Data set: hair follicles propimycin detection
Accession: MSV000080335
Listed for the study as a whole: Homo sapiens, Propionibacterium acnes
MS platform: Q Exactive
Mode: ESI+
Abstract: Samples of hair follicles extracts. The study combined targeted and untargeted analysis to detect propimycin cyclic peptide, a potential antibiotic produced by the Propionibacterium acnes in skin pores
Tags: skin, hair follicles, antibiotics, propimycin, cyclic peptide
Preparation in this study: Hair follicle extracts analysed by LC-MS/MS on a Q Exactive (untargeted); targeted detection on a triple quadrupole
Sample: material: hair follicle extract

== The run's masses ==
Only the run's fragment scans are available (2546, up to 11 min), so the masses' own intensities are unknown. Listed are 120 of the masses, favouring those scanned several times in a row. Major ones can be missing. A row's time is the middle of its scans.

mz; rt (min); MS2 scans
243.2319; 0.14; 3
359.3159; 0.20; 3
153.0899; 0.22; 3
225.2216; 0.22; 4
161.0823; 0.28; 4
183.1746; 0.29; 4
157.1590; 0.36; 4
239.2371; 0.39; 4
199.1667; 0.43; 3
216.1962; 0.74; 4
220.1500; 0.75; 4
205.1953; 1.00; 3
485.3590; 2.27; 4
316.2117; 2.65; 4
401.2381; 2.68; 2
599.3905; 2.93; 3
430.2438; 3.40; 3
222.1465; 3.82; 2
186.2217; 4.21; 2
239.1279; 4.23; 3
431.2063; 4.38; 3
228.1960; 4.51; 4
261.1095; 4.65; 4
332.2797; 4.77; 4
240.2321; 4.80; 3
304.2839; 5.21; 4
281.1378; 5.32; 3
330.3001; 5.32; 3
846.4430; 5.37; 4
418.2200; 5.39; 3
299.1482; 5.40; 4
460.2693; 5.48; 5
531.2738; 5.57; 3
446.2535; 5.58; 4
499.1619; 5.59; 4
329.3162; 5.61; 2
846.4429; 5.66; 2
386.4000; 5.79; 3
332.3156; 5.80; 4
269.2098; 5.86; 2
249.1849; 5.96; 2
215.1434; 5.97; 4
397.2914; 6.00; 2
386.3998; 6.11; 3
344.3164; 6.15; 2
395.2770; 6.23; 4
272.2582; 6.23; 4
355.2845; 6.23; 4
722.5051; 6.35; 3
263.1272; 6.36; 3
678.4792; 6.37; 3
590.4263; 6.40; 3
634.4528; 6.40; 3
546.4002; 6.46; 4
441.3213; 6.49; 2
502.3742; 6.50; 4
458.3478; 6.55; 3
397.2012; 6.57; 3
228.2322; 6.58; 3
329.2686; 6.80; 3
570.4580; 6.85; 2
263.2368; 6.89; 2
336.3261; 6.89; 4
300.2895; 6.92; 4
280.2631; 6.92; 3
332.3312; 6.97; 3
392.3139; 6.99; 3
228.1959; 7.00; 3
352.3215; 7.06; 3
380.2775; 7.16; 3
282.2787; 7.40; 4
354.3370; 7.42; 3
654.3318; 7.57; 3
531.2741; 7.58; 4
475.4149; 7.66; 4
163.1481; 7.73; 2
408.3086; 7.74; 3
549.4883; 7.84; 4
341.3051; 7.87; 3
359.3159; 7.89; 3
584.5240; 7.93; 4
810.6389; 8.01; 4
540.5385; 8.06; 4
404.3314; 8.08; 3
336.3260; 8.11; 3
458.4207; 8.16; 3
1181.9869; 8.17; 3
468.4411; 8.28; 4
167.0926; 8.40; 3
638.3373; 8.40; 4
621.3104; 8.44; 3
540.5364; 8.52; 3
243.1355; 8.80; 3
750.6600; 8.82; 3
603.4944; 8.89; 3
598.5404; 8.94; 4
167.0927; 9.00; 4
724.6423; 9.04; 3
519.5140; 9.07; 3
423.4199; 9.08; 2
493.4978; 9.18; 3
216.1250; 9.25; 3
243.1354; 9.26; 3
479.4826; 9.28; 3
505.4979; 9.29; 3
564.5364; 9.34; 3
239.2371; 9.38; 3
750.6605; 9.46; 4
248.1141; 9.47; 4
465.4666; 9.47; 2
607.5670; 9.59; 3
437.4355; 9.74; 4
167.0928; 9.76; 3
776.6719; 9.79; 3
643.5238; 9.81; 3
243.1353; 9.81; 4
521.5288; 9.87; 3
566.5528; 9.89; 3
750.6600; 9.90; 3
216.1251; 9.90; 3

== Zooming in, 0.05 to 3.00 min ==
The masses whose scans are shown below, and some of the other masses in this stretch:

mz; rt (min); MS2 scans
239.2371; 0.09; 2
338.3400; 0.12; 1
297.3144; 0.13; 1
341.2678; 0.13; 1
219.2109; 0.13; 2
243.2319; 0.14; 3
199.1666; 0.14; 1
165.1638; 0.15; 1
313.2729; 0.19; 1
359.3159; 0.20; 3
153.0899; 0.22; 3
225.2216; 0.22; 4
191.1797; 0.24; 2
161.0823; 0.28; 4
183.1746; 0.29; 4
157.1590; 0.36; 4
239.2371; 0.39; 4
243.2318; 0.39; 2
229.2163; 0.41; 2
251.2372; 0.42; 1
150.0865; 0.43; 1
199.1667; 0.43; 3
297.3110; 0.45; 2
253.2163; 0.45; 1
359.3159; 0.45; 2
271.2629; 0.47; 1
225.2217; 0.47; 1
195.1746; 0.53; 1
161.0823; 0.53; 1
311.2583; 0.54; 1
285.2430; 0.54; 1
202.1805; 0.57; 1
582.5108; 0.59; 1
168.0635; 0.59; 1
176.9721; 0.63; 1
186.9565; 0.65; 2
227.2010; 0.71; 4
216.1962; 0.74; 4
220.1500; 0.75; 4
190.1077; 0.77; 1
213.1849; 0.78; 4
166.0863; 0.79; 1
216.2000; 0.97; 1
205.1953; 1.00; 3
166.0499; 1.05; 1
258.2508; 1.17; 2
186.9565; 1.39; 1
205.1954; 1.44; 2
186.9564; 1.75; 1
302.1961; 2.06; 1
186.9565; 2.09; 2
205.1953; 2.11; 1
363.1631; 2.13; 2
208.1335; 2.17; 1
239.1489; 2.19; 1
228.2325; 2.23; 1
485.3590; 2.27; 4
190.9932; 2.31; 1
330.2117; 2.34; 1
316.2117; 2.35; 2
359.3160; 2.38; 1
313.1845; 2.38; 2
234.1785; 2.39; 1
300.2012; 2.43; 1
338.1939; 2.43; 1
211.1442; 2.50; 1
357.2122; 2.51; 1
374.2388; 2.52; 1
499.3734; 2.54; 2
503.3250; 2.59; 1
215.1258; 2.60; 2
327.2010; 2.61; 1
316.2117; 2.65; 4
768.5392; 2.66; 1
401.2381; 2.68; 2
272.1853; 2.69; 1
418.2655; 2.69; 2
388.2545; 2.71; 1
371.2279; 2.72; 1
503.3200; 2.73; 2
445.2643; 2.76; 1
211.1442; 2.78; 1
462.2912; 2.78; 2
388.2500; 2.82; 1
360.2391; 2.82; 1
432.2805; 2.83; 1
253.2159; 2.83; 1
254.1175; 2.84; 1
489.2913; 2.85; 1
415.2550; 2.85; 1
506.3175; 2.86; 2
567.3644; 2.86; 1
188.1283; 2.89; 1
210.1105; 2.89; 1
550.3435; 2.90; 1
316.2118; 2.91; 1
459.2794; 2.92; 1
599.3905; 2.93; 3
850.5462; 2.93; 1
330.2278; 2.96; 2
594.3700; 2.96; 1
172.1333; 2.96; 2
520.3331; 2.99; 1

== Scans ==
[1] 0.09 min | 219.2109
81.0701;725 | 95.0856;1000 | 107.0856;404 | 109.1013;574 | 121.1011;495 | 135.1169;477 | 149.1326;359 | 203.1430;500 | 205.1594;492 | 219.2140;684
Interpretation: The ion is C16H27+.
Assigned peaks: 81.0701 = C6H9+; 95.0856 = C7H11+; 107.0856 = C8H11+; 109.1013 = C8H13+; 149.1326 = C11H17+

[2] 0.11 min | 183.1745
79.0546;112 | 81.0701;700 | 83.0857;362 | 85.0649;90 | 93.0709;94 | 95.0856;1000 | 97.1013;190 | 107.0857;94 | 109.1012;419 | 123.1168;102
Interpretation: Ion C12H23O+, likely [M+H]+ of C12H22O; structure open.
Assigned peaks: 79.0546 = C6H7+; 81.0701 = C6H9+; 83.0857 = C6H11+; 85.0649 = C5H9O+; 95.0856 = C7H11+; 97.1013 = C7H13+; 109.1012 = C8H13+
Structure candidates for C12H22O [M+H]+, most likely first: Cyclododecanone, O=C1CCCCCCCCCCC1 (0.06); dodec-8-enal, CCCC=CCCCCCCC=O (0.04); not listed (0.90)

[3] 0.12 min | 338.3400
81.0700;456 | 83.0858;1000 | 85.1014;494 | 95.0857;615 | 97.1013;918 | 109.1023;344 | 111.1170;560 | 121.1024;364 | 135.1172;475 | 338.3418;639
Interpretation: The ion is C22H44NO+. Likely class: Fatty Acyls.
Assigned peaks: 81.0700 = C6H9+; 83.0858 = C6H11+; 85.1014 = C6H13+; 95.0857 = C7H11+; 97.1013 = C7H13+; 111.1170 = C8H15+; 338.3418 = precursor

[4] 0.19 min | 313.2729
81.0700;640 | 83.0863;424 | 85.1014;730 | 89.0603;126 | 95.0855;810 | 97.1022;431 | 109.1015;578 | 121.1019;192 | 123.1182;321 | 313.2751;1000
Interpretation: The ion is C19H37O3+.
Assigned peaks: 81.0700 = C6H9+; 83.0863 = C6H11+; 85.1014 = C6H13+; 95.0855 = C7H11+; 97.1022 = C7H13+; 109.1015 = C8H13+; 313.2751 = precursor

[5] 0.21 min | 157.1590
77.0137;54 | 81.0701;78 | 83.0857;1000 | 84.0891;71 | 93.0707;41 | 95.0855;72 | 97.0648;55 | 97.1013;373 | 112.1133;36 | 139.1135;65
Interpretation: Ion C10H21O+, likely [M+H]+ of C10H20O; structure open.
Assigned peaks: 81.0701 = C6H9+; 83.0857 = C6H11+; 95.0855 = C7H11+; 97.1013 = C7H13+

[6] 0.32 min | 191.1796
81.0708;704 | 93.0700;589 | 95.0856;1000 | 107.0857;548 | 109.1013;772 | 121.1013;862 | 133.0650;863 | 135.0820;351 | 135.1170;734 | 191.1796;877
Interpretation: The ion is C14H23+.
Assigned peaks: 81.0708 = C6H9+; 93.0700 = C7H9+; 95.0856 = C7H11+; 107.0857 = C8H11+; 109.1013 = C8H13+; 191.1796 = precursor

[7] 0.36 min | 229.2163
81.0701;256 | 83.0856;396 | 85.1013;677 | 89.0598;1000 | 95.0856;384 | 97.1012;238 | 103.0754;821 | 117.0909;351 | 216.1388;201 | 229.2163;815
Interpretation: Ion C14H29O2+, likely [M+H]+ of C14H28O2; structure open. Likely class: Fatty Acyls.
Assigned peaks: 81.0701 = C6H9+; 83.0856 = C6H11+; 85.1013 = C6H13+; 95.0856 = C7H11+; 97.1012 = C7H13+; 103.0754 = C5H11O2+; 117.0909 = C6H13O2+; 229.2163 = precursor
Structure candidates for C14H28O2 [M+H]+, most likely first: Ethyl dodecanoate, CCCCCCCCCCCC(=O)OCC (0.08); Myristic acid, CCCCCCCCCCCCCC(=O)O (0.07); not listed (0.85)

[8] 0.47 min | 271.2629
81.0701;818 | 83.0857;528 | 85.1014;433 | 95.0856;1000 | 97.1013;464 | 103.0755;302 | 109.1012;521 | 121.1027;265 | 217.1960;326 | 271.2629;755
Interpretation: Ion C17H35O2+, likely [M+H]+ of C17H34O2; structure open. Likely class: Fatty Acyls.
Assigned peaks: 81.0701 = C6H9+; 83.0857 = C6H11+; 85.1014 = C6H13+; 95.0856 = C7H11+; 97.1013 = C7H13+; 103.0755 = C5H11O2+; 109.1012 = C8H13+; 271.2629 = precursor

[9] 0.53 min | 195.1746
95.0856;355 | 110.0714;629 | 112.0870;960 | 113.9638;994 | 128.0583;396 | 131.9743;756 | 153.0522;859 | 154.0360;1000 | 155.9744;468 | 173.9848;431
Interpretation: Ion C13H23O+, likely [M+H]+ of C13H22O; structure open. Much of the strong signal is not assigned to this ion.

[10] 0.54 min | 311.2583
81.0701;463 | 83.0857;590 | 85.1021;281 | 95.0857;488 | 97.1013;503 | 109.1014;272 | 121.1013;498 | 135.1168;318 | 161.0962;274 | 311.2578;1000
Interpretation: The ion is C19H35O3+. Likely class: Glycerolipids. May be an in-source fragment.
Assigned peaks: 81.0701 = C6H9+; 83.0857 = C6H11+; 85.1021 = C6H13+; 95.0857 = C7H11+; 97.1013 = C7H13+; 109.1014 = C8H13+; 161.0962 = C11H13O+; 311.2578 = precursor

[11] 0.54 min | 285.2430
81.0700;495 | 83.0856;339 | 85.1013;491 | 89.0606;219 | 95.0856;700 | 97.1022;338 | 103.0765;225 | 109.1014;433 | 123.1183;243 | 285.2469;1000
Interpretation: Tentative formulas, best first: C17H33O3+, score 0.72. Under C17H33O3+: fragment formulas: 109.1014 C8H13+, 95.0856 C7H11+, 85.1013 C6H13+, 83.0856 C6H11+, 81.0700 C6H9+. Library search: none.

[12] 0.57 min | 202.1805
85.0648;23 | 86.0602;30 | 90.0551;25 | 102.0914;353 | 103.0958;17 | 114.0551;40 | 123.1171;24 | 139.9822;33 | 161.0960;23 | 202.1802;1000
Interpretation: Level 3: C11H23NO2 | [M+H]+ | 4-Hydroxy-1-(2-hydroxyethyl)-2,2,6,6-tetramethylpiperidine or isomer | CC1(C)CC(O)CC(C)(C)N1CCO.
Assigned peaks: 85.0648 = C5H9O+; 102.0914 = C5H12NO+; 202.1802 = precursor

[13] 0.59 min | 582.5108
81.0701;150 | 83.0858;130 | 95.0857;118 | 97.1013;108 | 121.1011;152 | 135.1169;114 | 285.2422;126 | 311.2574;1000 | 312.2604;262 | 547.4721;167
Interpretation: diacylglycerol; DG 16:1_16:1; C35H64O5; [M+NH4]+. Chain lengths come from the fragments; sn-positions and double-bond positions are open.
Assigned peaks: 81.0701 = C6H9+; 83.0858 = C6H11+; 95.0857 = C7H11+; 97.1013 = C7H13+; 285.2422 = C17H33O3+; 311.2574 = C19H35O3+; 547.4721 = C35H63O4+

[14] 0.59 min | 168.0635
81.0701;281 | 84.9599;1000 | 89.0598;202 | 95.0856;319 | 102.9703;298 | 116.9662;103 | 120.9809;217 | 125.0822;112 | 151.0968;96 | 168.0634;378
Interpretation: By mass alone: 89.0598 C4H9O2+. Commonly read as 89.0598 (polyethylene glycol unit), though other structures fit. No confident formula. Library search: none.

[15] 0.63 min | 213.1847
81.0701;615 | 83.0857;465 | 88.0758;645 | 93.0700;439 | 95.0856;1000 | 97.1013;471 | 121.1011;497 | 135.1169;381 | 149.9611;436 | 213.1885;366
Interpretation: Ion C13H25O2+, likely [M+H]+ of C13H24O2; structure open.
Assigned peaks: 81.0701 = C6H9+; 83.0857 = C6H11+; 93.0700 = C7H9+; 95.0856 = C7H11+; 97.1013 = C7H13+

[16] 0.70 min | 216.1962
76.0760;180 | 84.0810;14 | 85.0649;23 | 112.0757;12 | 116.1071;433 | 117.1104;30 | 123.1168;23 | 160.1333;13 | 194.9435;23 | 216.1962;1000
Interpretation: Ion C12H26NO2+, likely [M+H]+ of C12H25NO2; structure open.
Assigned peaks: 76.0760 = C3H10NO+; 85.0649 = C5H9O+; 116.1071 = C6H14NO+; 216.1962 = precursor

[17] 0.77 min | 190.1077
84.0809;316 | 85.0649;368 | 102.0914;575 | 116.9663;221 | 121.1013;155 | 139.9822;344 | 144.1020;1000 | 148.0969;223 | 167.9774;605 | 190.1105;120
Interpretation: The ion is C8H16NO4+. Likely class: Carboxylic acids and derivatives.
Assigned peaks: 84.0809 = C5H10N+; 85.0649 = C5H9O+; 102.0914 = C5H12NO+; 144.1020 = C7H14NO2+; 148.0969 = C6H14NO3+

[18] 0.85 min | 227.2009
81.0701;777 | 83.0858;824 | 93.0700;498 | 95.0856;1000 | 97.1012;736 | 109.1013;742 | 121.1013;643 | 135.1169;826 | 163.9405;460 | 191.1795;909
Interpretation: Ion C14H27O2+, likely [M+H]+ of C14H26O2; structure open.
Assigned peaks: 81.0701 = C6H9+; 83.0858 = C6H11+; 93.0700 = C7H9+; 95.0856 = C7H11+; 97.1012 = C7H13+; 109.1013 = C8H13+; 191.1795 = C14H23+
Structure candidates, most likely first: delta-Tetradecalactone, CCCCCCCCCC1CCCC(=O)O1 as [M+H]+ (0.22); gamma-Tetradecalactone, CCCCCCCCCCC1CCC(=O)O1 as [M+H]+ (0.07); hydroxytetradecanoate, CCCCCCCCCCCC(O)CC(=O)O as [M+H-H2O]+ (0.06); not listed (0.65)

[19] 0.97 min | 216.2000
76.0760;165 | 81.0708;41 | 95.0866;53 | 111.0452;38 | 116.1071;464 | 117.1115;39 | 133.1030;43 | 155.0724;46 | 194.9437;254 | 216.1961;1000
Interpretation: No confident formula. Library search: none.

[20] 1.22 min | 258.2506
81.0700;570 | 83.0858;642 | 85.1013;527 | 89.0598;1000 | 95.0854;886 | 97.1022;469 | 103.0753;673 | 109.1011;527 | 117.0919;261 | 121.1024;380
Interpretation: No confident formula. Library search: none.

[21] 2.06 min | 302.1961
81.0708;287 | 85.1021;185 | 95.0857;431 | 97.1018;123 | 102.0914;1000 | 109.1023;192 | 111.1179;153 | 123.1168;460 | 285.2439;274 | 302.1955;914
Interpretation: The ion is C15H28NO5+.
Assigned peaks: 81.0708 = C6H9+; 85.1021 = C6H13+; 95.0857 = C7H11+; 97.1018 = C7H13+; 102.0914 = C5H12NO+; 302.1955 = precursor

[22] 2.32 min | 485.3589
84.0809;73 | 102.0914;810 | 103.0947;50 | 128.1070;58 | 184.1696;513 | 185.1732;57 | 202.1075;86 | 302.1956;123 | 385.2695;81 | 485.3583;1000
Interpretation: Ion C26H49N2O6+, likely [M+H]+ of C26H48N2O6; structure open. Likely class: Piperidines.
Assigned peaks: 84.0809 = C5H10N+; 102.0914 = C5H12NO+; 128.1070 = C7H14NO+; 184.1696 = C11H22NO+; 202.1075 = C9H16NO4+; 302.1956 = C15H28NO5+; 385.2695 = C20H37N2O5+; 485.3583 = precursor
Structure candidates for C26H48N2O6 [M+H]+, most likely first: CC1(C)CC(OC(=O)CCC(=O)OC2CC(C)(C)N(CCO)C(C)(C)C2)CC(C)(C)N1CCO (0.49); CCON1C(C)(C)CC(OC(=O)CCC(=O)OC2CC(C)(C)N(OCC)C(C)(C)C2)CC1(C)C (0.05); not listed (0.46)

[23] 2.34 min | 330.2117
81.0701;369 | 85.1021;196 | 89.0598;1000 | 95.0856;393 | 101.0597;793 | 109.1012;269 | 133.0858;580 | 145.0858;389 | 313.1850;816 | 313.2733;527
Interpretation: Ion C13H32NO8+, likely [M+NH4]+ of C13H28O8; structure open.
Assigned peaks: 81.0701 = C6H9+; 85.1021 = C6H13+; 89.0598 = C4H9O2+; 95.0856 = C7H11+; 101.0597 = C5H9O2+; 109.1012 = C8H13+; 133.0858 = C6H13O3+; 145.0858 = C7H13O3+; 313.1850 = C13H29O8+
Structure candidates for C13H28O8 [M+NH4]+, most likely first: OCCOCCOCCOCC(O)COCCOCCO (in silico) (0.15); pentaerythritol ethoxylate (3/4 EO/OH), OCCOCC(COCCO)(COCCO)COCCO (0.04); not listed (0.81)

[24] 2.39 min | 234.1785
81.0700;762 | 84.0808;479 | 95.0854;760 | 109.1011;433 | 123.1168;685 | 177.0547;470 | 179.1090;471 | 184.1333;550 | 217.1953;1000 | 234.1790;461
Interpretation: No confident formula. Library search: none.

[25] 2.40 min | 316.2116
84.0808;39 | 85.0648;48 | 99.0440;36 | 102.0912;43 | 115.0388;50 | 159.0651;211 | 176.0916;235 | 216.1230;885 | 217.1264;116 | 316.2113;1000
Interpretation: [M+H]+ of C16H29NO5; best candidate, uncertain: COC(=O)CCC(=O)OCCN1C(C)(C)CC(O)CC1(C)C.
Assigned peaks: 84.0808 = C5H10N+; 85.0648 = C5H9O+; 99.0440 = C5H7O2+; 102.0912 = C5H12NO+; 115.0388 = C5H7O3+; 159.0651 = C7H11O4+; 176.0916 = C7H14NO4+; 216.1230 = C10H18NO4+; 316.2113 = precursor
Structure candidates for C16H29NO5 [M+H]+, most likely first: COC(=O)CCC(=O)OCCN1C(C)(C)CC(O)CC1(C)C (0.66); C=C(CC(=O)OC)OOCCN1C(C)(C)CC(O)CC1(C)C (0.06); COC(=O)CCC(=O)OCCN1C(C)(C)CCC(O)C1(C)C (0.03); not listed (0.25)

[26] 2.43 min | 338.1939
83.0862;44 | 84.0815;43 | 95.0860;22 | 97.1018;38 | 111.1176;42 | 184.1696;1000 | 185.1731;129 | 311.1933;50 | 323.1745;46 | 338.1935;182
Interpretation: Appears at about the same time as scan 25, and the two masses fit one molecule, C16H29NO5, as [M+H]+ there and [M+Na]+ here. So this ion is probably C16H29NNaO5+.
Assigned peaks: 83.0862 = C6H11+; 84.0815 = C5H10N+; 111.1176 = C8H15+; 184.1696 = C11H22NO+; 338.1935 = precursor

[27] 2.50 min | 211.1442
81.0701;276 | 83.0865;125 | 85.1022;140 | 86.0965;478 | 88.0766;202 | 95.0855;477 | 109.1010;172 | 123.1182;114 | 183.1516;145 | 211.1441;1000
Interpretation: The ion is C11H19N2O2+.
Assigned peaks: 81.0701 = C6H9+; 83.0865 = C6H11+; 85.1022 = C6H13+; 86.0965 = C5H12N+; 88.0766 = C4H10NO+; 95.0855 = C7H11+; 109.1010 = C8H13+; 211.1441 = precursor

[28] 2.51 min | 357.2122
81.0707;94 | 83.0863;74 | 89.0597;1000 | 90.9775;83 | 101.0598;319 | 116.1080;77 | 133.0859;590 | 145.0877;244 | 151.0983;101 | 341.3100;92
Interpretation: Ion C15H33O9+, likely [M+H]+ of C15H32O9; structure open. Likely class: Glycerolipids.
Assigned peaks: 81.0707 = C6H9+; 83.0863 = C6H11+; 89.0597 = C4H9O2+; 101.0598 = C5H9O2+; 133.0859 = C6H13O3+
Structure candidates for C15H32O9 [M+H]+, most likely first: 1,3-bis[2-[2-(2-hydroxyethoxy)ethoxy]ethoxy]propan-2-ol, OCCOCCOCCOCC(O)COCCOCCOCCO (0.10); OCCOCCOCCOCCOCC(O)COCCOCCO (in silico) (0.07); not listed (0.83)

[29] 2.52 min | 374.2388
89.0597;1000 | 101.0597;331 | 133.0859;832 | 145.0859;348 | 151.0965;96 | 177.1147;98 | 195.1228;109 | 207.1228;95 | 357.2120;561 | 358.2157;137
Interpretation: Appears at about the same time as scan 28, and together they fit one molecule, C15H32O9, as [M+H]+ there and [M+NH4]+ here. The ion is then C15H36NO9+.
Assigned peaks: 89.0597 = C4H9O2+; 101.0597 = C5H9O2+; 133.0859 = C6H13O3+; 145.0859 = C7H13O3+; 151.0965 = C6H15O4+; 195.1228 = C8H19O5+; 357.2120 = C15H33O9+
Structure candidates for C15H32O9 [M+NH4]+, most likely first: 1,3-bis[2-[2-(2-hydroxyethoxy)ethoxy]ethoxy]propan-2-ol, OCCOCCOCCOCC(O)COCCOCCOCCO (0.10); OCCOCCOCCOCCOCC(O)COCCOCCO (in silico) (0.05); not listed (0.85)

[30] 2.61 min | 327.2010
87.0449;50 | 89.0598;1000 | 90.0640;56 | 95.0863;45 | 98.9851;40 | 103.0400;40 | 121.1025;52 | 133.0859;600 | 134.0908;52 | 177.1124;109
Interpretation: Best structure, with high confidence: heptaethylene glycol, OCCOCCOCCOCCOCCOCCOCCO (C14H30O8, [M+H]+). Likely class: Organooxygen compounds.
Assigned peaks: 87.0449 = C4H7O2+; 89.0598 = C4H9O2+ (*CCOCCO); 95.0863 = C7H11+; 133.0859 = C6H13O3+ (*CCOCCOCCO); 177.1124 = C8H17O4+ (*CCOCCOCCOCCO)
Structure candidates for C14H30O8 [M+H]+, most likely first: heptaethylene glycol, OCCOCCOCCOCCOCCOCCOCCO (0.97); not listed (0.03)

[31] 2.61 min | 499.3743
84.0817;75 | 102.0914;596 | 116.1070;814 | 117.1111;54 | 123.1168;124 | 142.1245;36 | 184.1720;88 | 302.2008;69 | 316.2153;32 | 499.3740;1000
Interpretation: Ion formula probably C27H51N2O6+. A better scan would help confirm this.
Assigned peaks: 84.0817 = C5H10N+; 102.0914 = C5H12NO+; 116.1070 = C6H14NO+; 499.3740 = precursor
Structure candidates for C27H50N2O6 [M+H]+, most likely first: CCCON1C(C(C)C)CC(OC(=O)CC(=O)OC2CC(C(C)C)N(OC)C(C)(C)C2)CC1(C)C (0.09); CCCON1C(C)(C)CC(OC(=O)CC(=O)OC2CC(C)(C)N(OCCC)C(C)(C)C2)CC1(C)C (0.06); not listed (0.85)

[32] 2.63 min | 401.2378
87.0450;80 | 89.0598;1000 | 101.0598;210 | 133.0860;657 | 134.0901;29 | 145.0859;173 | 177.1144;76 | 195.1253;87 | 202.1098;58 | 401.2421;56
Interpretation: Ion C17H37O10+, likely [M+H]+ of C17H36O10; structure open.
Assigned peaks: 87.0450 = C4H7O2+; 89.0598 = C4H9O2+; 101.0598 = C5H9O2+; 133.0860 = C6H13O3+; 145.0859 = C7H13O3+; 401.2421 = precursor
Structure candidates for C17H36O10 [M+H]+, most likely first: OCCOCCOCCOCCOCC(O)COCCOCCOCCO (in silico) (0.08); OCCOCCOCCOCCOCC(CO)OCCOCCOCCO (in silico) (0.03); not listed (0.89)

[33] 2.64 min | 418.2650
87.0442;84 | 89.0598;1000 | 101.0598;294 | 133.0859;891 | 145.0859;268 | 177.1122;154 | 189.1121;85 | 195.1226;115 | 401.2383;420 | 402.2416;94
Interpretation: Elutes with scan 32, and together they fit one molecule, C17H36O10, as [M+H]+ there and [M+NH4]+ here. That would make the ion C17H40NO10+.
Assigned peaks: 87.0442 = C4H7O2+; 89.0598 = C4H9O2+; 101.0598 = C5H9O2+; 133.0859 = C6H13O3+; 145.0859 = C7H13O3+; 177.1122 = C8H17O4+; 189.1121 = C9H17O4+; 195.1226 = C8H19O5+; 401.2383 = C17H37O10+
Structure candidates for C17H36O10 [M+NH4]+, most likely first: OCCOCCOCCOCCOCCOCC(O)COCCOCCO (in silico) (0.08); OCCOCCOCCOCCOCC(O)COCCOCCOCCO (in silico) (0.07); not listed (0.85)

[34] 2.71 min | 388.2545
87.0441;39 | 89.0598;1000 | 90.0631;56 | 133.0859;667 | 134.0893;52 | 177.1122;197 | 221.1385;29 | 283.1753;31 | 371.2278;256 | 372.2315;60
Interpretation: Best structure, with high confidence: Octaethylene glycol, OCCOCCOCCOCCOCCOCCOCCOCCO (C16H34O9, [M+NH4]+). Likely class: Organooxygen compounds.
Assigned peaks: 89.0598 = C4H9O2+ (*CCOCCO); 133.0859 = C6H13O3+ (*CCOCCOCCO); 177.1122 = C8H17O4+ (*CCOCCOCCOCCO); 371.2278 = C16H35O9+
Structure candidates for C16H34O9 [M+NH4]+, most likely first: Octaethylene glycol, OCCOCCOCCOCCOCCOCCOCCOCCO (0.90); not listed (0.10)

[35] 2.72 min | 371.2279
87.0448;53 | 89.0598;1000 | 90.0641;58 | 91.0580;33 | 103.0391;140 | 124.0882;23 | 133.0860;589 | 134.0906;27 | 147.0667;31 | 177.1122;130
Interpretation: Elutes with scan 34, and the two masses fit one molecule, C16H34O9, as [M+NH4]+ there and [M+H]+ here. Likely Octaethylene glycol, OCCOCCOCCOCCOCCOCCOCCOCCO (C16H34O9, [M+H]+). Likely class: Organooxygen compounds.
Assigned peaks: 87.0448 = C4H7O2+; 89.0598 = C4H9O2+ (*CCOCCO); 103.0391 = C4H7O3+; 133.0860 = C6H13O3+ (*CCOCCOCCO); 177.1122 = C8H17O4+ (*CCOCCOCCOCCO)
Structure candidates for C16H34O9 [M+H]+, most likely first: Octaethylene glycol, OCCOCCOCCOCCOCCOCCOCCOCCO (0.90); not listed (0.10)

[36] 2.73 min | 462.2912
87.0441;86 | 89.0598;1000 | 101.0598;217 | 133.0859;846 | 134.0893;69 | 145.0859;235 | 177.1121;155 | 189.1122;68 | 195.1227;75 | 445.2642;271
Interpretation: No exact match. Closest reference: undecaethylene glycol, OCCOCCOCCOCCOCCOCCOCCOCCOCCOCCOCCO ([M+NH4]+ 520.3328), shifted by -58.0419 (-C3H6O). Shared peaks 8, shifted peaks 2. Ion C19H44NO11+, neutral C19H40O11. Treat the relationship as a lead only.
Assigned peaks: 87.0441 = C4H7O2+; 89.0598 = C4H9O2+; 133.0859 = C6H13O3+; 177.1121 = C8H17O4+; 445.2642 = C19H41O11+

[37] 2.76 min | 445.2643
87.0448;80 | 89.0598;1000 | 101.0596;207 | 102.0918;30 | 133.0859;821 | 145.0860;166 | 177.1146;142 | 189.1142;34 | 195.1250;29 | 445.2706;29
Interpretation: Appears at about the same time as scan 36, and together they fit one molecule, C19H40O11, as [M+NH4]+ there and [M+H]+ here. So this ion is probably C19H41O11+.
Assigned peaks: 87.0448 = C4H7O2+; 89.0598 = C4H9O2+; 101.0596 = C5H9O2+; 133.0859 = C6H13O3+; 145.0860 = C7H13O3+

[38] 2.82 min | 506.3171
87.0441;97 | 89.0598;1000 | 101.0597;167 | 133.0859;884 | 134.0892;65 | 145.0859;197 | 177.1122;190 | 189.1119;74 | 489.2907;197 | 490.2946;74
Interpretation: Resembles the [M+NH4]+ spectrum of undecaethylene glycol (OCCOCCOCCOCCOCCOCCOCCOCCOCCOCCOCCO, m/z 520.3328); the precursor differs by -CH2. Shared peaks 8, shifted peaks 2. Formula C21H44O12, [M+NH4]+. The formula is firmer than the structure.
Assigned peaks: 87.0441 = C4H7O2+; 89.0598 = C4H9O2+; 133.0859 = C6H13O3+; 177.1122 = C8H17O4+; 489.2907 = C21H45O12+

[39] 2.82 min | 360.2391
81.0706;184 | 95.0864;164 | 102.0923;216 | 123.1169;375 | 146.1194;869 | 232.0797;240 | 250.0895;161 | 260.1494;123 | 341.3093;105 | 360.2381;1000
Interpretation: Ion formula probably C18H34NO6+.

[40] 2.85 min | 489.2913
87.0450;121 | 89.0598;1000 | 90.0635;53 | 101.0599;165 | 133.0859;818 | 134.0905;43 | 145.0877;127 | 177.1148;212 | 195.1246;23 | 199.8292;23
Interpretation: Comes out with scan 38, and the two masses fit one molecule, C21H44O12, as [M+NH4]+ there and [M+H]+ here. That would make the ion C21H45O12+.
Assigned peaks: 87.0450 = C4H7O2+; 89.0598 = C4H9O2+; 101.0599 = C5H9O2+; 133.0859 = C6H13O3+

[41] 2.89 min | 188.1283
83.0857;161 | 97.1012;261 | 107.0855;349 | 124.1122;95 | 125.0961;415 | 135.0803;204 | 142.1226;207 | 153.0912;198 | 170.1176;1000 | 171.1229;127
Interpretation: [M+H]+ of C9H17NO3; best candidate, uncertain: 9-amino-9-oxononanoic acid, NC(=O)CCCCCCCC(=O)O.
Assigned peaks: 83.0857 = C6H11+; 97.1012 = C7H13+; 107.0855 = C8H11+; 124.1122 = C8H14N+; 125.0961 = C8H13O+; 135.0803 = C9H11O+; 142.1226 = C8H16NO+; 153.0912 = C9H13O2+; 170.1176 = C9H16NO2+
Structure candidates for C9H17NO3 [M+H]+, most likely first: 9-amino-9-oxononanoic acid, NC(=O)CCCCCCCC(=O)O (0.51); 8-amino-7-oxononanoic acid, CC(N)C(=O)CCCCCC(=O)O (0.07); 8-amino-2-methyl-8-oxooctanoic acid, CC(CCCCCC(N)=O)C(=O)O (0.05); not listed (0.37)

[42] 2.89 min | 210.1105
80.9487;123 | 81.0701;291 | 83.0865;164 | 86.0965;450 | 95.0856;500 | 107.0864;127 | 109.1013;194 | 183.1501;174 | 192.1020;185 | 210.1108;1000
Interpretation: Comes out with scan 41, and together they fit one molecule, C9H17NO3, as [M+H]+ there and [M+Na]+ here. So this ion is probably C9H17NNaO3+.
Assigned peaks: 81.0701 = C6H9+; 83.0865 = C6H11+; 86.0965 = C5H12N+; 95.0856 = C7H11+; 107.0864 = C8H11+; 109.1013 = C8H13+; 210.1108 = precursor

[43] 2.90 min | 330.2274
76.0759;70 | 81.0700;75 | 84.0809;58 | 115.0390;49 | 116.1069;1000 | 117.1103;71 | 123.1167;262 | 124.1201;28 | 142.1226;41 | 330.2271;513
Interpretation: Ion C17H32NO5+, likely [M+H]+ of C17H31NO5; structure open.
Assigned peaks: 76.0759 = C3H10NO+; 81.0700 = C6H9+; 84.0809 = C5H10N+; 115.0390 = C5H7O3+; 116.1069 = C6H14NO+; 142.1226 = C8H16NO+; 330.2271 = precursor
Structure candidates for C17H31NO5 [M+H]+, most likely first: COCCN1C(C)(C)CC(OC(=O)CCCC(=O)O)CC1(C)C (in silico) (0.09); COCCN1C(C)(C)CC(OC(=O)CCC(=O)OC)CC1(C)C (in silico) (0.06); not listed (0.85)

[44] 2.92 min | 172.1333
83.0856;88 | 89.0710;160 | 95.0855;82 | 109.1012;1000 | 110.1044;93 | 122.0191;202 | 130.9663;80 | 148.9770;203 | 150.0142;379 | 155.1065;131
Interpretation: Ion C9H18NO2+, likely [M+NH4]+ of C9H14O2; structure open.
Assigned peaks: 83.0856 = C6H11+; 95.0855 = C7H11+; 109.1012 = C8H13+; 155.1065 = C9H15O2+

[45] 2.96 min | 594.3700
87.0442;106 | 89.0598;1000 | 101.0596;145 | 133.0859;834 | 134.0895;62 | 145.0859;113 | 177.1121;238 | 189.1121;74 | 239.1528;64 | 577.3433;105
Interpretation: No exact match. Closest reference: dodecaethylene glycol, OCCOCCOCCOCCOCCOCCOCCOCCOCCOCCOCCOCCO ([M+NH4]+ 564.3590), shifted by +30.0106 (+CH2O). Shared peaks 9, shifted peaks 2. Likely C25H52O14, observed as [M+NH4]+. The formula is firmer than the structure.
Assigned peaks: 87.0442 = C4H7O2+; 89.0598 = C4H9O2+; 133.0859 = C6H13O3+; 177.1121 = C8H17O4+; 577.3433 = C25H53O14+

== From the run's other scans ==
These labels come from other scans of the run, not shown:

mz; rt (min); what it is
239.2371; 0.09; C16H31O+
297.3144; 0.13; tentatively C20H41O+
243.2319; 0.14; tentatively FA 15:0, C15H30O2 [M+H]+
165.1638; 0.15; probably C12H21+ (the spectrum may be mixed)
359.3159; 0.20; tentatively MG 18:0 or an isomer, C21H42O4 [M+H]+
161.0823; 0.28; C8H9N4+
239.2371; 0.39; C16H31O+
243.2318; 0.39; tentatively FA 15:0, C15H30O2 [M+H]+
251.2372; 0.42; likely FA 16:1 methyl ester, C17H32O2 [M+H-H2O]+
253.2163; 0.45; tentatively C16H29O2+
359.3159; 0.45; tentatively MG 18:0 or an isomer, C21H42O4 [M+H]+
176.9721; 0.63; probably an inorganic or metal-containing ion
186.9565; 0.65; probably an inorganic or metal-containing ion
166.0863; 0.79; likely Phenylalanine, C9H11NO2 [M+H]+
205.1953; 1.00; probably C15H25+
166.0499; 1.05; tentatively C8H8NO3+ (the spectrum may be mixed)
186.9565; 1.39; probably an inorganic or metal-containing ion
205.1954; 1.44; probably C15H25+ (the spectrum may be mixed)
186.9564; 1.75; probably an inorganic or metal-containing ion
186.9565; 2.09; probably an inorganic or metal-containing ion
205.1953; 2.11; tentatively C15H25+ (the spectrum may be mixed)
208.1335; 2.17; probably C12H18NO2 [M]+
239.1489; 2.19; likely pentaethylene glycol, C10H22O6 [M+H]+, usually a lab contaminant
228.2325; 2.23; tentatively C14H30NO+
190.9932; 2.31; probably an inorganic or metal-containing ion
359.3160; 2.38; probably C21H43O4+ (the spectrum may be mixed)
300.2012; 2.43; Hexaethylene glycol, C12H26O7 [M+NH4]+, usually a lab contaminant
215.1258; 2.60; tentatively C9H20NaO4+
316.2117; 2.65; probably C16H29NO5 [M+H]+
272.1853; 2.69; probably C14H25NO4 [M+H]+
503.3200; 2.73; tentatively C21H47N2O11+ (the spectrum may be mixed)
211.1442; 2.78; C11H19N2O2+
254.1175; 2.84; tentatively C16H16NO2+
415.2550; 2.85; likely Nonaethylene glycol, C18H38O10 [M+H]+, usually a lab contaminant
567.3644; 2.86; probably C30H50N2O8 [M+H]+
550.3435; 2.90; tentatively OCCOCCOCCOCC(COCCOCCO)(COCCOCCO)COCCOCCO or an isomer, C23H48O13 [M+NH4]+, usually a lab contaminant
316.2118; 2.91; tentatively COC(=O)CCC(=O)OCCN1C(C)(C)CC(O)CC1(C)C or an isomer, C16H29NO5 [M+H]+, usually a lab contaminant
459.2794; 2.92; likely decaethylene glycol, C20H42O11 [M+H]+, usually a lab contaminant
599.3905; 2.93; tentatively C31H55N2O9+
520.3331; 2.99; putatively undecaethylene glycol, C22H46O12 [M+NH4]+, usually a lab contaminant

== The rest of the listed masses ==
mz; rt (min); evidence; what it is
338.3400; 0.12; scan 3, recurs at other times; C22H44NO+ (perhaps background, or a peak's tail)
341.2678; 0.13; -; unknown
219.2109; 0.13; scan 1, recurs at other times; C16H27+ (perhaps background, or a peak's tail)
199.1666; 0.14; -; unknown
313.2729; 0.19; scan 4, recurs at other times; C19H37O3+ (perhaps background, or a peak's tail)
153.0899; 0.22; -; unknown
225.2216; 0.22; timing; probably [M+H-H2O]+ of the molecule that gives 243.2319 (tentatively FA 15:0)
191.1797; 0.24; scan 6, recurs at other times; C14H23+ (perhaps background, or a peak's tail)
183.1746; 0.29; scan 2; probably C12H22O [M+H]+
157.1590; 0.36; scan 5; probably C10H20O [M+H]+
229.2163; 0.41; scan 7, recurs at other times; probably C14H28O2 [M+H]+ (perhaps background, or a peak's tail)
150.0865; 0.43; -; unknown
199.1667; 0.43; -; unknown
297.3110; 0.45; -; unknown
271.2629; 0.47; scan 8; probably C17H34O2 [M+H]+
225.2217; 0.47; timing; probably [M+H-H2O]+ of the molecule that gives 243.2318 (tentatively FA 15:0)
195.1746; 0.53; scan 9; probably C13H22O [M+H]+ (the spectrum may be mixed)
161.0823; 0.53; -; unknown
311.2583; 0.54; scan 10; C19H35O3+
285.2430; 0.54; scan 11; unknown
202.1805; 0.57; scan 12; tentatively 4-Hydroxy-1-(2-hydroxyethyl)-2,2,6,6-tetramethylpiperidine or an isomer, C11H23NO2 [M+H]+, usually a lab contaminant
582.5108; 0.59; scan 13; DG 16:1_16:1, C35H64O5 [M+NH4]+
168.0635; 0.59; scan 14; unknown
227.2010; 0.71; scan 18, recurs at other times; probably C14H26O2 [M+H]+ (perhaps background, or a peak's tail)
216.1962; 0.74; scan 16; probably C12H25NO2 [M+H]+
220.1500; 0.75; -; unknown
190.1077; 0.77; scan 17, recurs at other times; C8H16NO4+ (perhaps background, or a peak's tail)
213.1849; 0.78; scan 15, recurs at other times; probably C13H24O2 [M+H]+ (perhaps background, or a peak's tail)
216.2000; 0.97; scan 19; unknown
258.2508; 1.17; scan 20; unknown
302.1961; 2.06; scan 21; C15H28NO5+
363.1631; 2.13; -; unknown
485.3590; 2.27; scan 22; probably C26H48N2O6 [M+H]+
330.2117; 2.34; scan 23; probably C13H28O8 [M+NH4]+, in a PEG-type series, so probably a contaminant
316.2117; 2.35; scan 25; tentatively COC(=O)CCC(=O)OCCN1C(C)(C)CC(O)CC1(C)C, C16H29NO5 [M+H]+, usually a lab contaminant
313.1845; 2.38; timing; probably [M+H]+ of the molecule that gives 330.2117 (C13H28O8), in a PEG-type series, so probably a contaminant
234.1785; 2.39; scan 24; unknown
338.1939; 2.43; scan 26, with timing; probably [M+Na]+ of the molecule that gives 316.2117 (tentatively COC(=O)CCC(=O)OCCN1C(C)(C)CC(O)CC1(C)C), usually a lab contaminant
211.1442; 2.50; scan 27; C11H19N2O2+
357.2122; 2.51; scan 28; probably C15H32O9 [M+H]+, in a PEG-type series, so probably a contaminant
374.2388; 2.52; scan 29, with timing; probably [M+NH4]+ of the molecule that gives 357.2122 (C15H32O9), in a PEG-type series, so probably a contaminant
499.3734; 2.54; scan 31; tentatively C27H51N2O6+
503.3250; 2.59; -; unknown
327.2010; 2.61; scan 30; heptaethylene glycol, C14H30O8 [M+H]+, usually a lab contaminant
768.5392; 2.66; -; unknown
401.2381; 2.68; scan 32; probably C17H36O10 [M+H]+, in a PEG-type series, so probably a contaminant
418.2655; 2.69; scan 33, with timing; probably [M+NH4]+ of the molecule that gives 401.2381 (C17H36O10), in a PEG-type series, so probably a contaminant
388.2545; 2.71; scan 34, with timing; probably [M+NH4]+ of the molecule that gives 371.2279 (likely Octaethylene glycol), usually a lab contaminant
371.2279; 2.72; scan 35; likely Octaethylene glycol, C16H34O9 [M+H]+, usually a lab contaminant
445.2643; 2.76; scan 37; probably C19H40O11 [M+H]+, in a PEG-type series, so probably a contaminant
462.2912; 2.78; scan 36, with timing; probably [M+NH4]+ of the molecule that gives 445.2643 (C19H40O11), in a PEG-type series, so probably a contaminant
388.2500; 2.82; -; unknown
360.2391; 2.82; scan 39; tentatively C18H34NO6+
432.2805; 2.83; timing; probably [M+NH4]+ of the molecule that gives 415.2550 (likely Nonaethylene glycol), usually a lab contaminant
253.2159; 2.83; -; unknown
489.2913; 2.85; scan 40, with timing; probably [M+H]+ of the molecule that gives 506.3175 (C21H44O12), in a PEG-type series, so probably a contaminant
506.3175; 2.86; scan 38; probably C21H44O12 [M+NH4]+, in a PEG-type series, so probably a contaminant
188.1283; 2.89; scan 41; tentatively 9-amino-9-oxononanoic acid, C9H17NO3 [M+H]+
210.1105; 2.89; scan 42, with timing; probably [M+Na]+ of the molecule that gives 188.1283 (tentatively 9-amino-9-oxononanoic acid)
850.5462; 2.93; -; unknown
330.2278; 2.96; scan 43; probably C17H31NO5 [M+H]+
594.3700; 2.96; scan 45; probably C25H52O14 [M+NH4]+, in a PEG-type series, so probably a contaminant
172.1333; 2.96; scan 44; probably C9H14O2 [M+NH4]+

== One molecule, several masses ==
- At 0.14 min, 2 masses probably come from one molecule, tentatively FA 15:0 (C15H30O2): 243.2319 [M+H]+ and 225.2216 [M+H-H2O]+.
- At 0.39 min, 2 masses probably come from one molecule, tentatively FA 15:0 (C15H30O2): 243.2318 [M+H]+ and 225.2217 [M+H-H2O]+.
- At 2.34 min, 2 masses probably come from one molecule, C13H28O8, in a PEG-type series, so probably a contaminant: 330.2117 [M+NH4]+ and 313.1845 [M+H]+.
- At 2.35 min, 2 masses probably come from one molecule, tentatively COC(=O)CCC(=O)OCCN1C(C)(C)CC(O)CC1(C)C (C16H29NO5), usually a lab contaminant: 316.2117 [M+H]+ and 338.1939 [M+Na]+.
- At 2.51 min, 2 masses probably come from one molecule, C15H32O9, in a PEG-type series, so probably a contaminant: 357.2122 [M+H]+ and 374.2388 [M+NH4]+.
- At 2.68 min, 2 masses probably come from one molecule, C17H36O10, in a PEG-type series, so probably a contaminant: 401.2381 [M+H]+ and 418.2655 [M+NH4]+.
- At 2.72 min, 2 masses probably come from one molecule, likely Octaethylene glycol (C16H34O9), usually a lab contaminant: 371.2279 [M+H]+ and 388.2545 [M+NH4]+.
- At 2.76 min, 2 masses probably come from one molecule, C19H40O11, in a PEG-type series, so probably a contaminant: 445.2643 [M+H]+ and 462.2912 [M+NH4]+.
- At 2.85 min, 2 masses probably come from one molecule, likely Nonaethylene glycol (C18H38O10), usually a lab contaminant: 415.2550 [M+H]+ and 432.2805 [M+NH4]+.
- At 2.86 min, 2 masses probably come from one molecule, C21H44O12, in a PEG-type series, so probably a contaminant: 506.3175 [M+NH4]+ and 489.2913 [M+H]+.
- At 2.89 min, 2 masses probably come from one molecule, tentatively 9-amino-9-oxononanoic acid (C9H17NO3): 188.1283 [M+H]+ and 210.1105 [M+Na]+.